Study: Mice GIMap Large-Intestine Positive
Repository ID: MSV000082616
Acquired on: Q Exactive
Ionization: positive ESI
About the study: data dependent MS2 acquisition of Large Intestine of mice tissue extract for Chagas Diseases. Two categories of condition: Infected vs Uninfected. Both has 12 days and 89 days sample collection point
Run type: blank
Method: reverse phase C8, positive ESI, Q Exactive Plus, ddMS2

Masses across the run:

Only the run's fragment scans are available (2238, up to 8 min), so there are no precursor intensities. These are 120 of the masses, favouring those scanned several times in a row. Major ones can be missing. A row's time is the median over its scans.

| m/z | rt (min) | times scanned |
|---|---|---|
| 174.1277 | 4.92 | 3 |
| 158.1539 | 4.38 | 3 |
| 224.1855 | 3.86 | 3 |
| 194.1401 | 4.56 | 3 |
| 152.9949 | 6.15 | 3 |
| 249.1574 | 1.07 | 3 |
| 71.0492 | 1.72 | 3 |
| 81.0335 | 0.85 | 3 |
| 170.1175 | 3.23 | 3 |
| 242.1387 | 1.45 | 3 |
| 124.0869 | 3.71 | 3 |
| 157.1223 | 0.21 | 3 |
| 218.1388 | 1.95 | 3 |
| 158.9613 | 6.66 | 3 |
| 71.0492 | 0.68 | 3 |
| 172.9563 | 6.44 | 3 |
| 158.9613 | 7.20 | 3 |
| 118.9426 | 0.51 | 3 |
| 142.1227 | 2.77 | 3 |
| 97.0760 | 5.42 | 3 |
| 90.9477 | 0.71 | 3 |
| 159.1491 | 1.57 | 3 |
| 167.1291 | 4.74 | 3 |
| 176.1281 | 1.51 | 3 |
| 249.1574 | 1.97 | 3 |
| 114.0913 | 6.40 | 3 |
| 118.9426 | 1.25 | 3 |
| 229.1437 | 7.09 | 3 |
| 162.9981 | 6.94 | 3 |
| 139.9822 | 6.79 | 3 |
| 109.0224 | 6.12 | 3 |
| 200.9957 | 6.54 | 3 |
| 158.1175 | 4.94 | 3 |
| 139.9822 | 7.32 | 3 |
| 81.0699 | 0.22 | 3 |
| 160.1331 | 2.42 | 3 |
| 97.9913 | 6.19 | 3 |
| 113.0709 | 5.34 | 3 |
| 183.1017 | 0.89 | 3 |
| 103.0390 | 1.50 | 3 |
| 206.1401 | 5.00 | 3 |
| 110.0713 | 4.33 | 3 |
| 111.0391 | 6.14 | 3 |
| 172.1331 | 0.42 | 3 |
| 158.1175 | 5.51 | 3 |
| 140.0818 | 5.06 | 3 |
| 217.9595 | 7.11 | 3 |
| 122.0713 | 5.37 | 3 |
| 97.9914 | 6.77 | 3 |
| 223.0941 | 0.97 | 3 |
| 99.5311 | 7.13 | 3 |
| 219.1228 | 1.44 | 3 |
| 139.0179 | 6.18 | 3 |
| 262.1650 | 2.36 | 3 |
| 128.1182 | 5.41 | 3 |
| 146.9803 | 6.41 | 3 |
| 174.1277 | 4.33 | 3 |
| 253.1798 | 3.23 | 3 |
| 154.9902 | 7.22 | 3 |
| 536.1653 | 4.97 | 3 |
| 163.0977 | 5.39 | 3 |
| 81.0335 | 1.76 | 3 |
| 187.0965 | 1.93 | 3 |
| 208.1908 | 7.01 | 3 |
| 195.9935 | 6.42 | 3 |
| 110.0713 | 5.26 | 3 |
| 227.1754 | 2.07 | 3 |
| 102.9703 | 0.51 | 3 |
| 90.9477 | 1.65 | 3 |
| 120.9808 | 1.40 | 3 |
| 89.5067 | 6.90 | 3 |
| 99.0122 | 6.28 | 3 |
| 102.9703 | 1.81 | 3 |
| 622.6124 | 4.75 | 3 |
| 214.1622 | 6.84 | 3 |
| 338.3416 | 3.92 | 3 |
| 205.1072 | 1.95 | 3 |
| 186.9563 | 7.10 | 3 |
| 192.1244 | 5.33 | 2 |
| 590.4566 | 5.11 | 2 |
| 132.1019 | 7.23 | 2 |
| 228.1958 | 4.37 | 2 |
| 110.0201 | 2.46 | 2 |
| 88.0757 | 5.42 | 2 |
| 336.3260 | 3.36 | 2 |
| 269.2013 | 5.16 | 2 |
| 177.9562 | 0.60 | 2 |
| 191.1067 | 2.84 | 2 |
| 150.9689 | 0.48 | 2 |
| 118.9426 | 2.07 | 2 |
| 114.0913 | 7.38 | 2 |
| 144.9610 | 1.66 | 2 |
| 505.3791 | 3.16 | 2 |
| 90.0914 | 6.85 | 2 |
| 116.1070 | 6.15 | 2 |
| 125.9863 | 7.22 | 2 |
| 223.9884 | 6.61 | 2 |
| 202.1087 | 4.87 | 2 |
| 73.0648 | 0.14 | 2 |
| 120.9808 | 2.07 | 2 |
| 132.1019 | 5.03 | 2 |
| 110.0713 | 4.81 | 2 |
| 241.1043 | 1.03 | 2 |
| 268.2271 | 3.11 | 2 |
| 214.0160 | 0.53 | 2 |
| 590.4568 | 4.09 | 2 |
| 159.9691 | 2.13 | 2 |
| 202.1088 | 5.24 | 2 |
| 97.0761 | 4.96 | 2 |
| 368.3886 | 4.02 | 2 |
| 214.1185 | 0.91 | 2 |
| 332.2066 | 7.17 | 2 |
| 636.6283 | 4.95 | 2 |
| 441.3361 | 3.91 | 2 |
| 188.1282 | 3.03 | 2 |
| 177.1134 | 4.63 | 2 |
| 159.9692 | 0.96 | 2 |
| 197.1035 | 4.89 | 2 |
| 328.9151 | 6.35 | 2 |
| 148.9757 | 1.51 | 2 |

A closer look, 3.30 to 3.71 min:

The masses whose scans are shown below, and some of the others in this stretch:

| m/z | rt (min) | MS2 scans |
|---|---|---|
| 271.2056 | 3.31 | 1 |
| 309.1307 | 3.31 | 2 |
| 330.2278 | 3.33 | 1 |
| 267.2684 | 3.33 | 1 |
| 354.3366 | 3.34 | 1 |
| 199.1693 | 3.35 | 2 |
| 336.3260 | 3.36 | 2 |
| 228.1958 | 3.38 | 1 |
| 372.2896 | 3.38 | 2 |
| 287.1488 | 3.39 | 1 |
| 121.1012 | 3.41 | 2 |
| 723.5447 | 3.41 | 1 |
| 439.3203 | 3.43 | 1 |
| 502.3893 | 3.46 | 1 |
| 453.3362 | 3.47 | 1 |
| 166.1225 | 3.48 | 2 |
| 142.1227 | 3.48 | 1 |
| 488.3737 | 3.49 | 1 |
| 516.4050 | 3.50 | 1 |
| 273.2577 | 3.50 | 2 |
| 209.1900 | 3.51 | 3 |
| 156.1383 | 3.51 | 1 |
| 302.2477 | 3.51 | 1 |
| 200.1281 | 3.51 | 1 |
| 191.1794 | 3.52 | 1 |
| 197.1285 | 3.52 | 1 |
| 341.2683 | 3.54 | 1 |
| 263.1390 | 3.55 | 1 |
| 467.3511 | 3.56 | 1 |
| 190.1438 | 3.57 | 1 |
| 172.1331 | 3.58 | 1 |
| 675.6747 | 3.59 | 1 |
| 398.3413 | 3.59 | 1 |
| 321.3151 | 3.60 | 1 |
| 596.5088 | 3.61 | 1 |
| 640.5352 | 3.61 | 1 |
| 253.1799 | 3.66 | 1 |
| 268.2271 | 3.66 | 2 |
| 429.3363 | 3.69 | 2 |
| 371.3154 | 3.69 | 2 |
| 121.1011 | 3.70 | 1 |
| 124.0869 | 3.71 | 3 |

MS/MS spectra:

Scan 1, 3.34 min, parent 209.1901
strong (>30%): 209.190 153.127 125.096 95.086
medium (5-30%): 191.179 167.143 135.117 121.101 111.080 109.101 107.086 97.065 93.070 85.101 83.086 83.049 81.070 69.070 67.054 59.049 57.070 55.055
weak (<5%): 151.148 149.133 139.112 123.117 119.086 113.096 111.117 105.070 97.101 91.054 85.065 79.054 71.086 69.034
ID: Peaks explained: 153.127 C10H17O+, 135.117 C10H15+, 125.096 C8H13O+, 95.086 C7H11+. The ion is C14H25O+. Confidence 1.00.

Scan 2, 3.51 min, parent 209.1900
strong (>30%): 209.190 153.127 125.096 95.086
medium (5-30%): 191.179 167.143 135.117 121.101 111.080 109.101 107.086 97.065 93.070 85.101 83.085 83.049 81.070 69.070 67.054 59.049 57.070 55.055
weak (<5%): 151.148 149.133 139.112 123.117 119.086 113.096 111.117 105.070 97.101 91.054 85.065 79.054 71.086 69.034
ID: Assigned ions: 153.127 C10H17O+, 135.117 C10H15+, 125.096 C8H13O+, 95.086 C7H11+. The ion is C14H25O+. Confidence 1.00.

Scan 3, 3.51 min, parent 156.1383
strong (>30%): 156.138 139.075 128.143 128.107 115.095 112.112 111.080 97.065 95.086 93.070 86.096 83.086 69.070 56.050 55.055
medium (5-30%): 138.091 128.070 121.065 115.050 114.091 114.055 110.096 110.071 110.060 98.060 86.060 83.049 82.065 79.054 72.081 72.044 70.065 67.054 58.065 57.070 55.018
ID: Peaks explained: 128.143 C8H18N+, 112.112 C7H14N+, 69.070 C5H9+. The ion is C9H18NO+. Confidence 0.98.

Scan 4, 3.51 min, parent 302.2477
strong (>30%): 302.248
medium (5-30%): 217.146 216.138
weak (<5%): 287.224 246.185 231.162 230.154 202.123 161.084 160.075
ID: Peaks explained: 230.154 C15H20NO+, 216.138 C14H18NO+, 202.123 C13H16NO+. Likely formula C20H31NO ([M+H]+, ion C20H32NO+). Confidence 0.87.

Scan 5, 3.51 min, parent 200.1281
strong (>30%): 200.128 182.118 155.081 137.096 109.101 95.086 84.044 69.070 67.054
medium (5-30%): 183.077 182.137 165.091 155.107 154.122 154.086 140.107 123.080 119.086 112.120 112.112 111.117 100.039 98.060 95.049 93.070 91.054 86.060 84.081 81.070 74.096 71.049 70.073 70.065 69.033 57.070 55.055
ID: Assigned ions: 137.096 C9H13O+, 109.101 C8H13+, 95.086 C7H11+, 69.070 C5H9+. The ion is C10H18NO3+. Confidence 0.99.

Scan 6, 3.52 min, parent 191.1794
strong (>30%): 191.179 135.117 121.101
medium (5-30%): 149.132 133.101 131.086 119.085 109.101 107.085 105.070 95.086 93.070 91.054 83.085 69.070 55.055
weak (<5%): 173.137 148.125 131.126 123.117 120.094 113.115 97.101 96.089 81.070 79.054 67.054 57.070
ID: Peaks explained: 135.117 C10H15+, 121.101 C9H13+. The ion is C14H23+. Confidence 1.00.

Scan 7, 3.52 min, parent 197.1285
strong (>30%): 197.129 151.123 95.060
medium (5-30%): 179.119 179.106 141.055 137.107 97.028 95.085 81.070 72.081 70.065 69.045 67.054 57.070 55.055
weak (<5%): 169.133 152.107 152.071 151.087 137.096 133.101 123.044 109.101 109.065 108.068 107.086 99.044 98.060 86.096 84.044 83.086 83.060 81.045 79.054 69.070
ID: Fragment formulas: 179.119 C10H15N2O+, 151.123 C9H15N2+, 95.060 C5H7N2+, 70.065 C4H8N+, 69.045 C3H5N2+, 57.070 C4H9+. The ion is C10H17N2O2+. Confidence 0.93.

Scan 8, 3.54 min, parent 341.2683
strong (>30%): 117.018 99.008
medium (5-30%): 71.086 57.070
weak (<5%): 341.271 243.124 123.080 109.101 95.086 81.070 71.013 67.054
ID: Fragments: 117.018 C4H5O4+, 99.008 C4H3O3+, 71.086 C5H11+, 57.070 C4H9+. Likely Bis(2-ethylhexyl), CCCCC(CC)COC(=O)C=CC(=O)OCC(CC)CCCC (C20H36O4, [M+H]+). Confidence 0.78. Likely class: Fatty Acyls.
Chance of each structure for C20H36O4 [M+H]+: 0.78 Bis(2-ethylhexyl), CCCCC(CC)COC(=O)C=CC(=O)OCC(CC)CCCC; 0.22 something else

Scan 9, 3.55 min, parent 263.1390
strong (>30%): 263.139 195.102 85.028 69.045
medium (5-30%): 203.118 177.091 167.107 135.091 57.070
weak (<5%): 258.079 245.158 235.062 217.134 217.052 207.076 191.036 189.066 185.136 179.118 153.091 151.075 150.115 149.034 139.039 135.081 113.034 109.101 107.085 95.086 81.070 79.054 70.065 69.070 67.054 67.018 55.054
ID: Assigned product ions: 195.102 C11H15O3+, 85.028 C4H5O2+, 69.045 C3H5N2+. The ion is C14H19N2O3+. Confidence 0.99.

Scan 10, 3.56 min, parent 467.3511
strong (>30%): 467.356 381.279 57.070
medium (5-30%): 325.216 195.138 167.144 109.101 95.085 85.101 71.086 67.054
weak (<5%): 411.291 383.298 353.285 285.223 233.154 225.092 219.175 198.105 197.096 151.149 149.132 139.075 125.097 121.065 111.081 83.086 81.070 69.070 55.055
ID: Peaks explained: 381.279 C26H37O2+, 57.070 C4H9+. Tentative composition C31H47O3+. Confidence 0.81.

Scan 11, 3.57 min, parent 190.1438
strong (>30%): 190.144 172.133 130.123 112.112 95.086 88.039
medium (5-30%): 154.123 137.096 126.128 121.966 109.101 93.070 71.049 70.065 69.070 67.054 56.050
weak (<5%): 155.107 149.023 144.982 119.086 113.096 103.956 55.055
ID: Peaks explained: 130.123 C7H16NO+, 112.112 C7H14N+. The ion is C9H20NO3+. Confidence 1.00. Likely class: Carboxylic acids and derivatives.

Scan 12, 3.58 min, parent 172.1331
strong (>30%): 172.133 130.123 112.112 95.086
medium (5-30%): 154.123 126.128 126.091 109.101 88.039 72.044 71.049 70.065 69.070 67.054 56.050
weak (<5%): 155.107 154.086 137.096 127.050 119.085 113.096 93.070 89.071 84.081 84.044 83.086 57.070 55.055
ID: The ion is C9H18NO2+. Confidence 0.99.

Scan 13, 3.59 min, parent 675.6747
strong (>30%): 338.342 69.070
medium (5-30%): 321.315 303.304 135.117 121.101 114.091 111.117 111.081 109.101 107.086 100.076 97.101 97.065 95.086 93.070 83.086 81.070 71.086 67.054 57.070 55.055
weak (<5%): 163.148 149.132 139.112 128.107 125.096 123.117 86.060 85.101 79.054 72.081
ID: The ion is C44H87N2O2+. A better scan would help confirm this. Confidence 0.91.

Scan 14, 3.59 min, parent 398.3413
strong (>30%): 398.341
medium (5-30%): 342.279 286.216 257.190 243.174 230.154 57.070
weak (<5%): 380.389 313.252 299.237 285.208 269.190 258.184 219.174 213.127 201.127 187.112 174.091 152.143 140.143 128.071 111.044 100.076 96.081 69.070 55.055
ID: Assigned ions: 286.216 C19H28NO+, 57.070 C4H9+. Tentative composition C27H44NO+. Confidence 0.59.

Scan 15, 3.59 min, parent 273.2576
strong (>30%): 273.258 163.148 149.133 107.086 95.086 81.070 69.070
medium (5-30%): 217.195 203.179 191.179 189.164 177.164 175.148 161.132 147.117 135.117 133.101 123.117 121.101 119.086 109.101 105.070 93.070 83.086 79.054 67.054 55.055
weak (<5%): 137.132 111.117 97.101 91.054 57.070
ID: Assigned product ions: 163.148 C12H19+, 149.133 C11H17+, 107.086 C8H11+, 95.086 C7H11+. The ion is C20H33+. Confidence 1.00.

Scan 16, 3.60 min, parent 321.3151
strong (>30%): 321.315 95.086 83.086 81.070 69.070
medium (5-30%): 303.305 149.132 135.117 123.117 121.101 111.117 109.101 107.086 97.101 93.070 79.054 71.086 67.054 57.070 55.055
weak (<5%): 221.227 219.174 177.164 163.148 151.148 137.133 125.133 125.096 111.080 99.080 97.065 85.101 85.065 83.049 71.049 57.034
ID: Assigned ions: 83.086 C6H11+, 69.070 C5H9+. The ion is C22H41O+. Confidence 1.00. Likely class: Fatty Acyls.

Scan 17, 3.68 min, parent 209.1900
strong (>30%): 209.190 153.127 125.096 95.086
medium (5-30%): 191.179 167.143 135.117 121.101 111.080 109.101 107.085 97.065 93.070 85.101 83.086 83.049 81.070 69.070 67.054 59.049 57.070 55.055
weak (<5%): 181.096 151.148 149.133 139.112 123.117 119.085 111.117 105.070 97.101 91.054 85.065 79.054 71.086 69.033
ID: Fragments: 153.127 C10H17O+, 95.086 C7H11+. The ion is C14H25O+. Confidence 1.00.

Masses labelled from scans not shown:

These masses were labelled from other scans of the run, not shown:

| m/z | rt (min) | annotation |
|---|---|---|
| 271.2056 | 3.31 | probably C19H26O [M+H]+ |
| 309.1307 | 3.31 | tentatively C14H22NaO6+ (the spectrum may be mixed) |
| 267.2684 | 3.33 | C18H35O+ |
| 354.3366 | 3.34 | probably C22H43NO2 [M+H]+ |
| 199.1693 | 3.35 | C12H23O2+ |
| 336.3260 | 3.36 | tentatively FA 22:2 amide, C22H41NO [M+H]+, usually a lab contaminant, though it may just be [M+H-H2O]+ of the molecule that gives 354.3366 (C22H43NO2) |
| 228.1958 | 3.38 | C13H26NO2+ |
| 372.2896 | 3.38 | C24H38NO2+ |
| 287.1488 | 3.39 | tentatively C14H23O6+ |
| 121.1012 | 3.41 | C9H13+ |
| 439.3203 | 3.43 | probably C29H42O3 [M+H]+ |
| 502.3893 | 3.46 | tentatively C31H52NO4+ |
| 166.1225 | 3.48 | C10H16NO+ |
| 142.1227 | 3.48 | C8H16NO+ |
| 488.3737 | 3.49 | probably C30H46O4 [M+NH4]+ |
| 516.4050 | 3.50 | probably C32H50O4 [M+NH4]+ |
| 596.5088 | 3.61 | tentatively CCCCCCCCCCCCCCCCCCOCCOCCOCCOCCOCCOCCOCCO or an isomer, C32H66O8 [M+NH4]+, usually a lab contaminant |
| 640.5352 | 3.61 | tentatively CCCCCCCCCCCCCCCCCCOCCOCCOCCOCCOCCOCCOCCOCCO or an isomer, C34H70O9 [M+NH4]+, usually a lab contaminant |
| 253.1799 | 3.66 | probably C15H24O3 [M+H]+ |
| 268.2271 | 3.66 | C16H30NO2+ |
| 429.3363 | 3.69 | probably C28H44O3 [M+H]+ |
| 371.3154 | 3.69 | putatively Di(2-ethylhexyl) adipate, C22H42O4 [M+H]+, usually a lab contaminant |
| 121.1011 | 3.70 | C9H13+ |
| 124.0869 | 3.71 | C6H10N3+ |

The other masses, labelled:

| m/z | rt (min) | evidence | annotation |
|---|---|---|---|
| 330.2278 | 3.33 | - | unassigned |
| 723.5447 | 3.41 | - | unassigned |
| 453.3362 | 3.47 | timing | probably [M+H-H2O]+ of the molecule that gives 488.3737 (C30H46O4) |
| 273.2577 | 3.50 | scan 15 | C20H33+ |
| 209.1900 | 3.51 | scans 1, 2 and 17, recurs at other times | C14H25O+ (perhaps background, or a peak's tail) |
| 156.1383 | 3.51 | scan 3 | C9H18NO+ |
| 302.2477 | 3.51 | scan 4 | probably C20H31NO [M+H]+ |
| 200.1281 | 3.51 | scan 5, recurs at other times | C10H18NO3+ (perhaps background, or a peak's tail) |
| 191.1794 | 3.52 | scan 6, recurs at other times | C14H23+ (perhaps background, or a peak's tail) |
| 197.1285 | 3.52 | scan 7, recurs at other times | C10H17N2O2+ (perhaps background, or a peak's tail) |
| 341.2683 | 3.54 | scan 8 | likely Bis(2-ethylhexyl), C20H36O4 [M+H]+, usually a lab contaminant |
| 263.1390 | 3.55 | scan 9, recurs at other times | C14H19N2O3+ (perhaps background, or a peak's tail) |
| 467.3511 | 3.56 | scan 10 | tentatively C31H47O3+ |
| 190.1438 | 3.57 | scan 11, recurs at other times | C9H20NO3+ (perhaps background, or a peak's tail) |
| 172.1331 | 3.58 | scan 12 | C9H18NO2+ |
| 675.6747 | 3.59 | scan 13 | probably C44H87N2O2+ |
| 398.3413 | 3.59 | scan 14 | tentatively C27H44NO+ |
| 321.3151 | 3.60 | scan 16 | C22H41O+ |

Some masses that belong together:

- At 3.49 min, 2 masses probably come from one molecule, C30H46O4: 488.3737 [M+NH4]+ and 453.3362 [M+H-H2O]+.